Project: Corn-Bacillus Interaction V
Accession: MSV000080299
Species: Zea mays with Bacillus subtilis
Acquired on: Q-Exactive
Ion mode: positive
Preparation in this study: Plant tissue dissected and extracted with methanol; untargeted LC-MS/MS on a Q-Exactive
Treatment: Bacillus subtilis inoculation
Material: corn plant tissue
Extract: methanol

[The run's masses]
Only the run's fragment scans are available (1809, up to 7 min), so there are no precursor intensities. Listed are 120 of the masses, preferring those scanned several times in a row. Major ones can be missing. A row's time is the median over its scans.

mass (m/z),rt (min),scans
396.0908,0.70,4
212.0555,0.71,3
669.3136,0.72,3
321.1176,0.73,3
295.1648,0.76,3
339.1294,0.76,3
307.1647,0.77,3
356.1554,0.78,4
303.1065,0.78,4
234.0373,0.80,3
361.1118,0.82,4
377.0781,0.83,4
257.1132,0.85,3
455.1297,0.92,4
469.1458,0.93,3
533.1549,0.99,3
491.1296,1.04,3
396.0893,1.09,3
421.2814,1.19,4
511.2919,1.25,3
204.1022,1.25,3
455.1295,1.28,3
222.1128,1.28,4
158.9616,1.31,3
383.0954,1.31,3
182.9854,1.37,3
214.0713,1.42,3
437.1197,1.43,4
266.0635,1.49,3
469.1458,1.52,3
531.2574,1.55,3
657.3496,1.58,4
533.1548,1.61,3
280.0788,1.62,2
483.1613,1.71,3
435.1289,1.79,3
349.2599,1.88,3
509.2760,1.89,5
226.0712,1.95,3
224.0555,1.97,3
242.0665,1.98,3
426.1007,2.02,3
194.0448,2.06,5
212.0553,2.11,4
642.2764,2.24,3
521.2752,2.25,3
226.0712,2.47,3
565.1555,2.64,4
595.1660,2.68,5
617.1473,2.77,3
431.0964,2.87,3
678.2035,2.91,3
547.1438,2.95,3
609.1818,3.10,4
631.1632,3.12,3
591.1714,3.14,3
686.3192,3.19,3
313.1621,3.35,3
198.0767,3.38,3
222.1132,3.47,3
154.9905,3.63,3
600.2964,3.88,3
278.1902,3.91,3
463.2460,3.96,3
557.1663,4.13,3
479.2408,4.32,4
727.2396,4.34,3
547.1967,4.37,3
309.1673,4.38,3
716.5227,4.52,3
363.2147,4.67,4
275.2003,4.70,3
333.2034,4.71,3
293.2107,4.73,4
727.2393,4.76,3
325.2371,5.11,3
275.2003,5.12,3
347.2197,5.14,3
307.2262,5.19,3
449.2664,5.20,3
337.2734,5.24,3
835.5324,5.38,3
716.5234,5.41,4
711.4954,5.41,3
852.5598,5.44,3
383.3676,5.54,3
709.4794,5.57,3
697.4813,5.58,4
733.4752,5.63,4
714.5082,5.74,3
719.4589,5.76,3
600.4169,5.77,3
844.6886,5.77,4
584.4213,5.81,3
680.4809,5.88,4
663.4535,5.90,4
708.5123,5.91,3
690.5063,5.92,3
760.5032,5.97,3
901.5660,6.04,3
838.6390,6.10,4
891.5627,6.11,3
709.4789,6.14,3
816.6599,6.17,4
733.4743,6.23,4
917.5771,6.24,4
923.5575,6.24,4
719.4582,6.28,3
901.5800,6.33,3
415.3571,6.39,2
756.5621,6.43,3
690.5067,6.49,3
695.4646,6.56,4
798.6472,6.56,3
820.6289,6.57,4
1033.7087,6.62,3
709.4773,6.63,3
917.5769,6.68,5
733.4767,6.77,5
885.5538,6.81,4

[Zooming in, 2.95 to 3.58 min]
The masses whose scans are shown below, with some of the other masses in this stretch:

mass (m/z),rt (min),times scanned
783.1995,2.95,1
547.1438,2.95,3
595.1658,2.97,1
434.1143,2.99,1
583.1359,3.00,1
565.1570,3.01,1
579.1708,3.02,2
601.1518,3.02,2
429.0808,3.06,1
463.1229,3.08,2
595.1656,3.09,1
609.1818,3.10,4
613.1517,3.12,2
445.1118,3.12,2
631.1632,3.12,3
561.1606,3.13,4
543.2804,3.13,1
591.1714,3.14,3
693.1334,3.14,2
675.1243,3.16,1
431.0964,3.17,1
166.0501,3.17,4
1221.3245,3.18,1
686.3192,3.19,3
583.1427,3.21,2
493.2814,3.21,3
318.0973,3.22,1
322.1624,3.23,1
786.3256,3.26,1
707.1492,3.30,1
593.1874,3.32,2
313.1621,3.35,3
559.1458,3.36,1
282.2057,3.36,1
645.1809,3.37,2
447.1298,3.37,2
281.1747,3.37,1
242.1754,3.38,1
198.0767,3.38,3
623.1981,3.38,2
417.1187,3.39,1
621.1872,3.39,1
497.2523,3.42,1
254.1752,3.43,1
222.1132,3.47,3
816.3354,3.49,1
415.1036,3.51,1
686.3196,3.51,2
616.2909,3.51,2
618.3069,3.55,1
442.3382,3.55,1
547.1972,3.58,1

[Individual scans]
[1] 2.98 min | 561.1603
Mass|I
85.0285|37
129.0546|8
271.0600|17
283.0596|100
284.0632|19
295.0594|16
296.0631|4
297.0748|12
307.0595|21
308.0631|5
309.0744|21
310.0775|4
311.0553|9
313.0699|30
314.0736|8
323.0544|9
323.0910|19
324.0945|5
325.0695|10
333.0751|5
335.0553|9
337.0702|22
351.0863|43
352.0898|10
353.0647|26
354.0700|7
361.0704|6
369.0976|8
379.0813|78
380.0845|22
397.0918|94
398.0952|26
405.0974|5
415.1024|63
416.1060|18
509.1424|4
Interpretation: cassiaoccidentalin A, CC1OC(c2c(O)cc3oc(-c4ccc(O)cc4)cc(=O)c3c2O)C(OC2OC(C)C(O)C(O)C2O)C(=O)C1O or a close isomer (C27H28O13, [M+H]+). Estimated probability 0.92. Class: Flavonoids.
Peak assignments: m/z 415.1024 C21H19O9+ | m/z 397.0918 C21H17O8+ | m/z 379.0813 C21H15O7+ | m/z 369.0976 C20H17O7+ | m/z 353.0647 C19H13O7+ | m/z 351.0863 C20H15O6+ | m/z 337.0702 C19H13O6+ | m/z 335.0553 C19H11O6+ | m/z 333.0751 C20H13O5+ | m/z 325.0695 C18H13O6+ | m/z 323.0910 C19H15O5+ | m/z 323.0544 C18H11O6+ | m/z 313.0699 C17H13O6+ | m/z 311.0553 C17H11O6+ | m/z 309.0744 C18H13O5+ | m/z 307.0595 C18H11O5+ | m/z 297.0748 C17H13O5+ | m/z 295.0594 C17H11O5+ | m/z 283.0596 C16H11O5+ | m/z 271.0600 C15H11O5+ | m/z 129.0546 C6H9O3+ | m/z 85.0285 C4H5O2+
Structure candidates for C27H28O13 [M+H]+, most likely first: 0.17 cassiaoccidentalin A, CC1OC(c2c(O)cc3oc(-c4ccc(O)cc4)cc(=O)c3c2O)C(OC2OC(C)C(O)C(O)C2O)C(=O)C1O | 0.04 CC1OC(c2c(O)cc(O)c3c(=O)cc(-c4ccc(O)cc4)oc23)C(OC2OC(C)C(O)C(O)C2O)C(=O)C1O | 0.79 not listed

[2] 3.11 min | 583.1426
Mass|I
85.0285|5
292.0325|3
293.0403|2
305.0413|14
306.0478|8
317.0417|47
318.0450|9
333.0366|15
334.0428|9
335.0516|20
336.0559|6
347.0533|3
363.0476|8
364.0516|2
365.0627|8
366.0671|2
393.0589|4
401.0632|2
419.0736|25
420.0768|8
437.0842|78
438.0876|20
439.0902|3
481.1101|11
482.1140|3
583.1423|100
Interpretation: Appears at about the same time as scan 1, and the two masses fit one molecule, C27H28O13, as [M+H]+ there and [M+Na]+ here. So this ion is probably C27H28NaO13+.
Peak assignments: m/z 583.1423 C27H28NaO13+ precursor | m/z 481.1101 C23H22NaO10+ | m/z 437.0842 C21H18NaO9+ | m/z 419.0736 C21H16NaO8+ | m/z 365.0627 C18H14NaO7+ | m/z 363.0476 C18H12NaO7+ | m/z 335.0516 C17H12NaO6+ | m/z 333.0366 C17H10NaO6+ | m/z 317.0417 C17H10NaO5+ | m/z 305.0413 C16H10NaO5+ | m/z 85.0285 C4H5O2+

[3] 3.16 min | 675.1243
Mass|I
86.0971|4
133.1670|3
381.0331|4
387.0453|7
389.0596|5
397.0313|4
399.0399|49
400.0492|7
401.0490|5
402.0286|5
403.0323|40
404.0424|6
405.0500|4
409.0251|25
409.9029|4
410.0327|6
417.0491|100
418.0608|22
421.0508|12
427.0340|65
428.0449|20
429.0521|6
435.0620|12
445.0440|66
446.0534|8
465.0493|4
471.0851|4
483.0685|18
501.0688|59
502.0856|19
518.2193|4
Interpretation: Tentative formulas, best first: C17H32N4O22P+ 0.11.

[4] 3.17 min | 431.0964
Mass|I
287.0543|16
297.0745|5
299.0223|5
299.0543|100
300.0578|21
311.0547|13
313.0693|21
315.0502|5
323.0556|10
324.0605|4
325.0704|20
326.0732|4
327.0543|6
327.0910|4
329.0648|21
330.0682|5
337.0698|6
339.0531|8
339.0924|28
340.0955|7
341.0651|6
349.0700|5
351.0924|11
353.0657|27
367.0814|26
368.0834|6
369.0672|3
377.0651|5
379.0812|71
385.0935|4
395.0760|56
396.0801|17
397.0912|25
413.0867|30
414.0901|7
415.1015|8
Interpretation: The ion is C21H19O10+. Estimated probability 0.99. Class: Flavonoids. Possibly formed in the source.
Peak assignments: m/z 413.0867 C21H17O9+ (loss of H2O) | m/z 395.0760 C21H15O8+ (loss of 2 H2O) | m/z 385.0935 C20H17O8+ (loss of CH2O2) | m/z 377.0651 C21H13O7+ (loss of 3 H2O) | m/z 367.0814 C20H15O7+ (loss of CH2O2 + H2O) | m/z 353.0657 C19H13O7+ (loss of C2H6O3) | m/z 349.0700 C20H13O6+ | m/z 341.0651 C18H13O7+ (loss of C3H6O3) | m/z 337.0698 C19H13O6+ (loss of C2H6O4) | m/z 329.0648 C17H13O7+ | m/z 325.0704 C18H13O6+ | m/z 323.0556 C18H11O6+ | m/z 315.0502 C16H11O7+ | m/z 313.0693 C17H13O6+ | m/z 311.0547 C17H11O6+ | m/z 299.0543 C16H11O6+ | m/z 297.0745 C17H13O5+ | m/z 287.0543 C15H11O6+

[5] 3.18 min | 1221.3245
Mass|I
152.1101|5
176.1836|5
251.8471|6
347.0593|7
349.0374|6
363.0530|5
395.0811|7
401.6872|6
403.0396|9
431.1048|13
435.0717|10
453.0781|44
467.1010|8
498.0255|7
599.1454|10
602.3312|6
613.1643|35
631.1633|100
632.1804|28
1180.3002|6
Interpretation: Tentative composition C56H62NaO29+. This ion alone may not settle the call. Some main peaks are unassigned, so the spectrum may be mixed.

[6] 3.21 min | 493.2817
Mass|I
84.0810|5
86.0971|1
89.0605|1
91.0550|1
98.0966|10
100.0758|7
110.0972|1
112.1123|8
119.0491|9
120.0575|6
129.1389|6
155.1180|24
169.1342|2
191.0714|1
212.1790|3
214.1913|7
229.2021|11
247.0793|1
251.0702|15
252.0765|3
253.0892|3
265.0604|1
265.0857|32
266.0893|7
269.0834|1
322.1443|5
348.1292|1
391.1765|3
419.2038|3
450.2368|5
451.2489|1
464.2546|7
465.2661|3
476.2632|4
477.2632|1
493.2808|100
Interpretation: Tentatively O=C1C2c3cc(ccc3OC2c2ccc(O)cc2)C2CC(O)=NCCCN1CCCCNCCCN2 or a related isomer (C28H36N4O4, [M+H]+). Estimated probability 0.52. Class: 2-arylbenzofuran flavonoids.
Peak assignments: m/z 493.2808 C28H37N4O4+ precursor | m/z 464.2546 C27H34N3O4+ (loss of CH3N) | m/z 450.2368 C26H32N3O4+ (loss of C2H5N) | m/z 391.1765 C22H23N4O3+ | m/z 322.1443 C20H20NO3+ | m/z 265.0857 C17H13O3+ | m/z 251.0702 C16H11O3+ | m/z 229.2021 C11H25N4O+ | m/z 214.1913 C11H24N3O+ | m/z 169.1342 C9H17N2O+ | m/z 155.1180 C8H15N2O+ | m/z 129.1389 C7H17N2+ | m/z 120.0575 C8H8O+• | m/z 119.0491 C8H7O+ | m/z 112.1123 C7H14N+ | m/z 110.0972 C7H12N+ | m/z 100.0758 C5H10NO+ | m/z 98.0966 C6H12N+ | m/z 91.0550 C7H7+ | m/z 84.0810 C5H10N+
Structure candidates for C28H36N4O4 [M+H]+, most likely first: 0.35 O=C1C2c3cc(ccc3OC2c2ccc(O)cc2)C2CC(O)=NCCCN1CCCCNCCCN2 | 0.12 O=C1CC2NCCCNCCCCN(CCCN1)C(=O)C=Cc1ccc(O)c(c1)Oc1ccc2cc1 | 0.11 O=C1CC2NCCCNCCCCN(CCCN1)C(=O)C1c3c(cccc32)OC1c1ccc(O)cc1 | 0.06 O=C1CC2NCCCCNCCCN(CCCN1)C(=O)C1c3cc2ccc3OC1c1ccc(O)cc1 | 0.36 not listed

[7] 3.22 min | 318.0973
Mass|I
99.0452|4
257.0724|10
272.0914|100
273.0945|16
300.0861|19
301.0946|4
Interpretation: C16H16NO6+; most likely C16H15NO6 as [M+H]+. No structure assigned. Estimated probability 0.97.
Peak assignments: m/z 300.0861 C16H14NO5+ (loss of H2O) | m/z 272.0914 C15H14NO4+ (loss of CH2O2)

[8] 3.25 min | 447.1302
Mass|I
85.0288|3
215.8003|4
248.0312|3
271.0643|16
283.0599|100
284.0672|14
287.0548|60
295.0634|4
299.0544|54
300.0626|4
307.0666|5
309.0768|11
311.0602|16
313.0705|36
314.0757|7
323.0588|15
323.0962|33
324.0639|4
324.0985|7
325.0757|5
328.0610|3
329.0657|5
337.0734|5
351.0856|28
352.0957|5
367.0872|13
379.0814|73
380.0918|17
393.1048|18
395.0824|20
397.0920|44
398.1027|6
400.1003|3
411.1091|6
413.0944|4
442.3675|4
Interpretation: C22H23O10+; most likely C22H22O10 as [M+H]+. No structure assigned. Estimated probability 0.87.
Peak assignments: m/z 411.1091 C22H19O8+ (loss of 2 H2O) | m/z 397.0920 C21H17O8+ | m/z 379.0814 C21H15O7+ | m/z 351.0856 C20H15O6+ | m/z 329.0657 C17H13O7+ | m/z 313.0705 C17H13O6+ | m/z 309.0768 C18H13O5+ | m/z 307.0666 C11H15O10+ | m/z 299.0544 C16H11O6+ | m/z 287.0548 C15H11O6+ | m/z 284.0672 C16H12O5+• | m/z 283.0599 C16H11O5+

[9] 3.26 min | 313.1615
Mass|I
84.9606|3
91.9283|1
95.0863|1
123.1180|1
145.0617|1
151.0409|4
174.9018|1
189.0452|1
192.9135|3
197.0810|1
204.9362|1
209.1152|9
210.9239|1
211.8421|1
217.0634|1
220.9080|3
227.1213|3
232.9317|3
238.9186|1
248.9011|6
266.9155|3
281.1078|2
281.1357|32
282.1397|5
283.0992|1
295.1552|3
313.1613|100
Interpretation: C14H26NaO6+; most likely C14H26O6 as [M+Na]+. No structure assigned. Estimated probability 0.82.
Peak assignments: m/z 313.1613 C14H26NaO6+ precursor | m/z 281.1357 C13H22NaO5+ (loss of CH4O) | m/z 209.1152 C10H18NaO3+

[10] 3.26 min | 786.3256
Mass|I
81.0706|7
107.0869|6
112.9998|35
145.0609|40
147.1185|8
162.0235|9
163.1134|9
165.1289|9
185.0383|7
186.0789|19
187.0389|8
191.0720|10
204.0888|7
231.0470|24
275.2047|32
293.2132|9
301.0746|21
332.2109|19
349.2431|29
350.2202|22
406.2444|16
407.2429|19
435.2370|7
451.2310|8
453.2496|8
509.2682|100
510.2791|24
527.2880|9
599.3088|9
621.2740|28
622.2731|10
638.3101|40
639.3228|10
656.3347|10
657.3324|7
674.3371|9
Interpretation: Small ions: 145.0609 C5H9N2O3+, 81.0706 C6H9+.

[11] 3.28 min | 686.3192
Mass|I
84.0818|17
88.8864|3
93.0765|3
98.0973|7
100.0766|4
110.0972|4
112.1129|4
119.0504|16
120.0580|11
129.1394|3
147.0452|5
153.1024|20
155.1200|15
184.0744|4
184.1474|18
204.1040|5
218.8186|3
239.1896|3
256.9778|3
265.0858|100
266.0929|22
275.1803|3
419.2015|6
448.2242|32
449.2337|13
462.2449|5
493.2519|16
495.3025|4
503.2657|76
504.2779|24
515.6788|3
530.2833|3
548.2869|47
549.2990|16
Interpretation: Small ions: 153.1024 C8H13N2O+, 98.0973 C6H12N+.

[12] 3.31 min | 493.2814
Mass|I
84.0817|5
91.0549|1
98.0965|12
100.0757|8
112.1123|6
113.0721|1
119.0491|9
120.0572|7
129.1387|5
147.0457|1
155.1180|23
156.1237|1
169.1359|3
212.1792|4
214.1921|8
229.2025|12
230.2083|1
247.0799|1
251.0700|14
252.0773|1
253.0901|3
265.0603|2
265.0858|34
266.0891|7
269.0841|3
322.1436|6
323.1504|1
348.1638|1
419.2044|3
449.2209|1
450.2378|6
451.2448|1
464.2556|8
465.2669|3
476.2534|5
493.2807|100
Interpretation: Tentatively O=C1C2c3cc(ccc3OC2c2ccc(O)cc2)C2CC(O)=NCCCN1CCCCNCCCN2 or a related isomer (C28H36N4O4, [M+H]+). Estimated probability 0.52.
Peak assignments: m/z 493.2807 C28H37N4O4+ precursor | m/z 476.2534 C28H34N3O4+ (loss of NH3) | m/z 464.2556 C27H34N3O4+ (loss of CH3N) | m/z 450.2378 C26H32N3O4+ (loss of C2H5N) | m/z 449.2209 C25H29N4O4+ (loss of C3H8) | m/z 322.1436 C20H20NO3+ | m/z 265.0858 C17H13O3+ | m/z 265.0603 C15H9N2O3+ | m/z 252.0773 C14H10N3O2+ | m/z 251.0700 C16H11O3+ | m/z 229.2025 C11H25N4O+ | m/z 214.1921 C11H24N3O+ | m/z 155.1180 C8H15N2O+ | m/z 129.1387 C7H17N2+ | m/z 120.0572 C8H8O+• | m/z 119.0491 C8H7O+ | m/z 112.1123 C7H14N+ | m/z 100.0757 C5H10NO+ | m/z 98.0965 C6H12N+ | m/z 84.0817 C5H10N+
Structure candidates for C28H36N4O4 [M+H]+, most likely first: 0.35 O=C1C2c3cc(ccc3OC2c2ccc(O)cc2)C2CC(O)=NCCCN1CCCCNCCCN2 | 0.12 O=C1CC2NCCCNCCCCN(CCCN1)C(=O)C=Cc1ccc(O)c(c1)Oc1ccc2cc1 | 0.11 O=C1CC2NCCCNCCCCN(CCCN1)C(=O)C1c3c(cccc32)OC1c1ccc(O)cc1 | 0.06 O=C1CC2NCCCCNCCCN(CCCN1)C(=O)C1c3cc2ccc3OC1c1ccc(O)cc1 | 0.36 not listed

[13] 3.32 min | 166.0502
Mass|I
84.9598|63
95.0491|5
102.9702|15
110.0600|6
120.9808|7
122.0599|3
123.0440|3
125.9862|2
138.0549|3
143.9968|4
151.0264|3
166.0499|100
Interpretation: Reads as calcium adduct ion (CaC2H12N3O3+). Estimated probability 0.59.

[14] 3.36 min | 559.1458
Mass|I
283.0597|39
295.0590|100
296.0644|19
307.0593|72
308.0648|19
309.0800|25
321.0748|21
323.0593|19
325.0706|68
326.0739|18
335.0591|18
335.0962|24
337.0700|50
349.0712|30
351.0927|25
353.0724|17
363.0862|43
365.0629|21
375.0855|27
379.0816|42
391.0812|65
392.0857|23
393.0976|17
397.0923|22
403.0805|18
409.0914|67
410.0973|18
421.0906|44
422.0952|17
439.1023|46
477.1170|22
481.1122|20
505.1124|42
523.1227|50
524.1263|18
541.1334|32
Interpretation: Tentative composition C27H27O13+. Estimated probability 0.78.
Peak assignments: m/z 541.1334 C27H25O12+ (loss of H2O) | m/z 523.1227 C27H23O11+ (loss of 2 H2O) | m/z 505.1124 C27H21O10+ (loss of 3 H2O) | m/z 481.1122 C25H21O10+ (loss of C2H6O3) | m/z 477.1170 C26H21O9+ | m/z 439.1023 C23H19O9+ | m/z 421.0906 C23H17O8+ | m/z 409.0914 C22H17O8+ | m/z 397.0923 C21H17O8+ | m/z 393.0976 C22H17O7+ | m/z 391.0812 C22H15O7+ | m/z 379.0816 C21H15O7+ | m/z 375.0855 C22H15O6+ | m/z 363.0862 C21H15O6+ | m/z 353.0724 C12H17O12+ | m/z 351.0927 C13H19O11+ | m/z 349.0712 C20H13O6+ | m/z 337.0700 C19H13O6+ | m/z 335.0962 C13H19O10+ | m/z 335.0591 C12H15O11+ | m/z 325.0706 C18H13O6+ | m/z 323.0593 C11H15O11+ | m/z 321.0748 C19H13O5+ | m/z 309.0800 C11H17O10+ | m/z 307.0593 C18H11O5+ | m/z 295.0590 C17H11O5+ | m/z 283.0597 C16H11O5+
Structure candidates for C27H30O15 [M+H-2H2O]+, most likely first: 0.08 Vicenin 2, O=c1cc(-c2ccc(O)cc2)oc2c(C3OC(CO)C(O)C(O)C3O)c(O)c(C3OC(CO)C(O)C(O)C3O)c(O)c12 | 0.07 O=c1c(-c2ccc(O)cc2)coc2c(C3OC(CO)C(O)C(O)C3O)c(O)c(C3OC(CO)C(O)C(O)C3O)c(O)c12 | 0.85 not listed

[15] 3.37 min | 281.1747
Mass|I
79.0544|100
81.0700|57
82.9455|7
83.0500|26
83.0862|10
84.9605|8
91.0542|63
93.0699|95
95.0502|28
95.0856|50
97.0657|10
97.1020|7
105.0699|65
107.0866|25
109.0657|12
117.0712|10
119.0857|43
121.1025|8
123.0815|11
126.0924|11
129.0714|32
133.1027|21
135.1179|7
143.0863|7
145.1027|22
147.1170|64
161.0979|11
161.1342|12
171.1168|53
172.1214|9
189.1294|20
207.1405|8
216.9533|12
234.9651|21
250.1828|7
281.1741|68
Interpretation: The ion is C16H25O4+. Estimated probability 1.00.
Peak assignments: m/z 281.1741 C16H25O4+ precursor | m/z 171.1168 C13H15+ | m/z 147.1170 C11H15+ | m/z 143.0863 C11H11+ | m/z 119.0857 C9H11+ | m/z 109.0657 C7H9O+ | m/z 105.0699 C8H9+ | m/z 97.1020 C7H13+ | m/z 97.0657 C6H9O+ | m/z 95.0856 C7H11+ | m/z 95.0502 C6H7O+ | m/z 93.0699 C7H9+ | m/z 91.0542 C7H7+ | m/z 83.0862 C6H11+ | m/z 83.0500 C5H7O+ | m/z 81.0700 C6H9+ | m/z 79.0544 C6H7+

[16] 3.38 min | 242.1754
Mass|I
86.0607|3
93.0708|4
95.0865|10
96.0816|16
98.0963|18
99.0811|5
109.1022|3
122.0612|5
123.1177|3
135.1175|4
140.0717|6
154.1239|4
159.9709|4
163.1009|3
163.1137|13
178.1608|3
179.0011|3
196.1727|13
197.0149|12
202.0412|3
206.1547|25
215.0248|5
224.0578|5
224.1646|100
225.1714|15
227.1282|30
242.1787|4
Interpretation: C13H24NO3+; most likely C13H23NO3 as [M+H]+. No structure assigned. Estimated probability 0.87.
Peak assignments: m/z 224.1646 C13H22NO2+ (loss of H2O) | m/z 206.1547 C13H20NO+ (loss of 2 H2O) | m/z 99.0811 C6H11O+ | m/z 98.0963 C6H12N+ | m/z 96.0816 C6H10N+ | m/z 95.0865 C7H11+

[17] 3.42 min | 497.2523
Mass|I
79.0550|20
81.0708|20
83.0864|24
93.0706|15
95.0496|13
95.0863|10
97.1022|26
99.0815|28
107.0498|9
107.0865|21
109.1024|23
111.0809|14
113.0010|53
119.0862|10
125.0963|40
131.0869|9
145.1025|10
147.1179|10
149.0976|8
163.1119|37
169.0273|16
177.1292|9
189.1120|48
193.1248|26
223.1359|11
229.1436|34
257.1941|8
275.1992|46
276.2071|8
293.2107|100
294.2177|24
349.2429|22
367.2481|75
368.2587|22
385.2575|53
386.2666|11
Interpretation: Small ions: 163.1119 C11H15O+, 125.0963 C8H13O+, 119.0862 C9H11+, 111.0809 C7H11O+, 107.0498 C7H7O+, 95.0863 C7H11+, 95.0496 C6H7O+, 93.0706 C7H9+, 83.0864 C6H11+, 81.0708 C6H9+, 79.0550 C6H7+.

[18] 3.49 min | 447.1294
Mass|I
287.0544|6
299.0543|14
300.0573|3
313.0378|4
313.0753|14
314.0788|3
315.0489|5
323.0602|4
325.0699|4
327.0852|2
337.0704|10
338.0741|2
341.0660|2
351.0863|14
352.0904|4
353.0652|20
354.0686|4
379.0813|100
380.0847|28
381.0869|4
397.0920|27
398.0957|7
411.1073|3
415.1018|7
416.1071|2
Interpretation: C22H23O10+; most likely C22H22O10 as [M+H]+. No structure assigned. Estimated probability 0.93.
Peak assignments: m/z 415.1018 C21H19O9+ (loss of CH4O) | m/z 397.0920 C21H17O8+ | m/z 379.0813 C21H15O7+ | m/z 353.0652 C19H13O7+ | m/z 351.0863 C20H15O6+ | m/z 337.0704 C19H13O6+ | m/z 325.0699 C18H13O6+ | m/z 315.0489 C16H11O7+ | m/z 299.0543 C16H11O6+ | m/z 287.0544 C15H11O6+

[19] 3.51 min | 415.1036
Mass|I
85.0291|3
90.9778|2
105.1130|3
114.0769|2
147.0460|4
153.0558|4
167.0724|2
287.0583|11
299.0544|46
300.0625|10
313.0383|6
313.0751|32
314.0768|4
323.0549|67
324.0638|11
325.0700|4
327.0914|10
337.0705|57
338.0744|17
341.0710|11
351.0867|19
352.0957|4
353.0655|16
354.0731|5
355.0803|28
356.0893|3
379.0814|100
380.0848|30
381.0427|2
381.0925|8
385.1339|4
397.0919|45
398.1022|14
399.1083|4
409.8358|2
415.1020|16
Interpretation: The ion is C21H19O9+. Estimated probability 0.95.
Peak assignments: m/z 415.1020 C21H19O9+ precursor | m/z 397.0919 C21H17O8+ (loss of H2O) | m/z 379.0814 C21H15O7+ (loss of 2 H2O) | m/z 355.0803 C19H15O7+ (loss of C2H4O2) | m/z 353.0655 C19H13O7+ (loss of C2H6O2) | m/z 351.0867 C20H15O6+ (loss of CH2O2 + H2O) | m/z 337.0705 C19H13O6+ (loss of C2H6O3) | m/z 324.0638 C18H12O6+• | m/z 323.0549 C18H11O6+ (loss of C3H8O3) | m/z 299.0544 C16H11O6+

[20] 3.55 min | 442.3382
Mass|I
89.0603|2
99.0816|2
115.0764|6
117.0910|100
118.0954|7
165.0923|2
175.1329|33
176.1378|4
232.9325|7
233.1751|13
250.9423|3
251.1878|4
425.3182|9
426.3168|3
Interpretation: The ion is C21H48NO8+. This ion alone may not settle the call. Estimated probability 0.91.
Peak assignments: m/z 233.1751 C12H25O4+ | m/z 175.1329 C9H19O3+ | m/z 117.0910 C6H13O2+ | m/z 115.0764 C6H11O2+

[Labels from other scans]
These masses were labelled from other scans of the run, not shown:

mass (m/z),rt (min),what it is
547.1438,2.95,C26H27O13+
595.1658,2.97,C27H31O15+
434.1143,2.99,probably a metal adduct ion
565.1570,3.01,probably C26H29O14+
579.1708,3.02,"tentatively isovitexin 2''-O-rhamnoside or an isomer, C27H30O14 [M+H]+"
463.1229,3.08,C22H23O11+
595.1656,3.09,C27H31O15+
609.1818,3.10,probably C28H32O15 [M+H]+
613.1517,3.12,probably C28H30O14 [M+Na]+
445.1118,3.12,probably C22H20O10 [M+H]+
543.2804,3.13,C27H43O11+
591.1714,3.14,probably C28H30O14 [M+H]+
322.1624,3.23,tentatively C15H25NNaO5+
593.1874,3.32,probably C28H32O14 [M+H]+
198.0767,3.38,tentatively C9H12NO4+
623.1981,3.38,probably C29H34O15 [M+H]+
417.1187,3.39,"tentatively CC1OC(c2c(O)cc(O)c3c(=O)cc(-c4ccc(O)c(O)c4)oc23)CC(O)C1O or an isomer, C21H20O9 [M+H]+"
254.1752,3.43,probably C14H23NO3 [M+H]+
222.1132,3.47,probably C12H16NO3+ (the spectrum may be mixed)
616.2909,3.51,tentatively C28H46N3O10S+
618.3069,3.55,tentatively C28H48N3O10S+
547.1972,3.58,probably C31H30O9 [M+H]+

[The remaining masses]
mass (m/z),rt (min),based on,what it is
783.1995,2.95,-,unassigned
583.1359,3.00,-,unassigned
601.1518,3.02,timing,probably [M+Na]+ of the molecule that gives 579.1708 (tentatively isovitexin 2''-O-rhamnoside or an isomer)
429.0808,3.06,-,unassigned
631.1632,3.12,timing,probably [M+Na]+ of the molecule that gives 609.1818 (C28H32O15)
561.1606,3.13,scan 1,"cassiaoccidentalin A or an isomer, C27H28O13 [M+H]+"
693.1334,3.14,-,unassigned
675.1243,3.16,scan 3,unassigned
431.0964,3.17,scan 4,C21H19O10+
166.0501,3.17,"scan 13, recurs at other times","probably a calcium adduct ion (perhaps background, or a peak's tail)"
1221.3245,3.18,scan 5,tentatively C56H62NaO29+ (the spectrum may be mixed)
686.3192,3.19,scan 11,unassigned
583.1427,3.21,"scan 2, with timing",probably [M+Na]+ of the molecule that gives 561.1606 (cassiaoccidentalin A or an isomer)
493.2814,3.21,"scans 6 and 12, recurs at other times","tentatively O=C1C2c3cc(ccc3OC2c2ccc(O)cc2)C2CC(O)=NCCCN1CCCCNCCCN2 or an isomer, C28H36N4O4 [M+H]+ (perhaps background, or a peak's tail)"
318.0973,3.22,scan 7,probably C16H15NO6 [M+H]+
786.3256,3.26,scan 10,unassigned
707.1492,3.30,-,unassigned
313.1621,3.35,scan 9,probably C14H26O6 [M+Na]+
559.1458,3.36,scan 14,tentatively C27H27O13+
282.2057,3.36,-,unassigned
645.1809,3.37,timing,probably [M+Na]+ of the molecule that gives 623.1981 (C29H34O15)
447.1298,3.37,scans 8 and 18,probably C22H22O10 [M+H]+
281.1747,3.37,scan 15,C16H25O4+
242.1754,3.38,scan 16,probably C13H23NO3 [M+H]+
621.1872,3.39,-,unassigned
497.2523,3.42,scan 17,unassigned
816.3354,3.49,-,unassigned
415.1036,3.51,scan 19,C21H19O9+
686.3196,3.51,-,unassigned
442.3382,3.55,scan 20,probably C21H48NO8+

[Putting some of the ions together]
- At 3.02 min, 2 masses probably come from one molecule, tentatively isovitexin 2''-O-rhamnoside or an isomer (C27H30O14): 579.1708 [M+H]+ and 601.1518 [M+Na]+.
- At 3.10 min, 2 masses probably come from one molecule, C28H32O15: 609.1818 [M+H]+ and 631.1632 [M+Na]+.
- At 3.13 min, 2 masses probably come from one molecule, cassiaoccidentalin A or an isomer (C27H28O13): 561.1606 [M+H]+ and 583.1427 [M+Na]+.
- At 3.38 min, 2 masses probably come from one molecule, C29H34O15: 623.1981 [M+H]+ and 645.1809 [M+Na]+.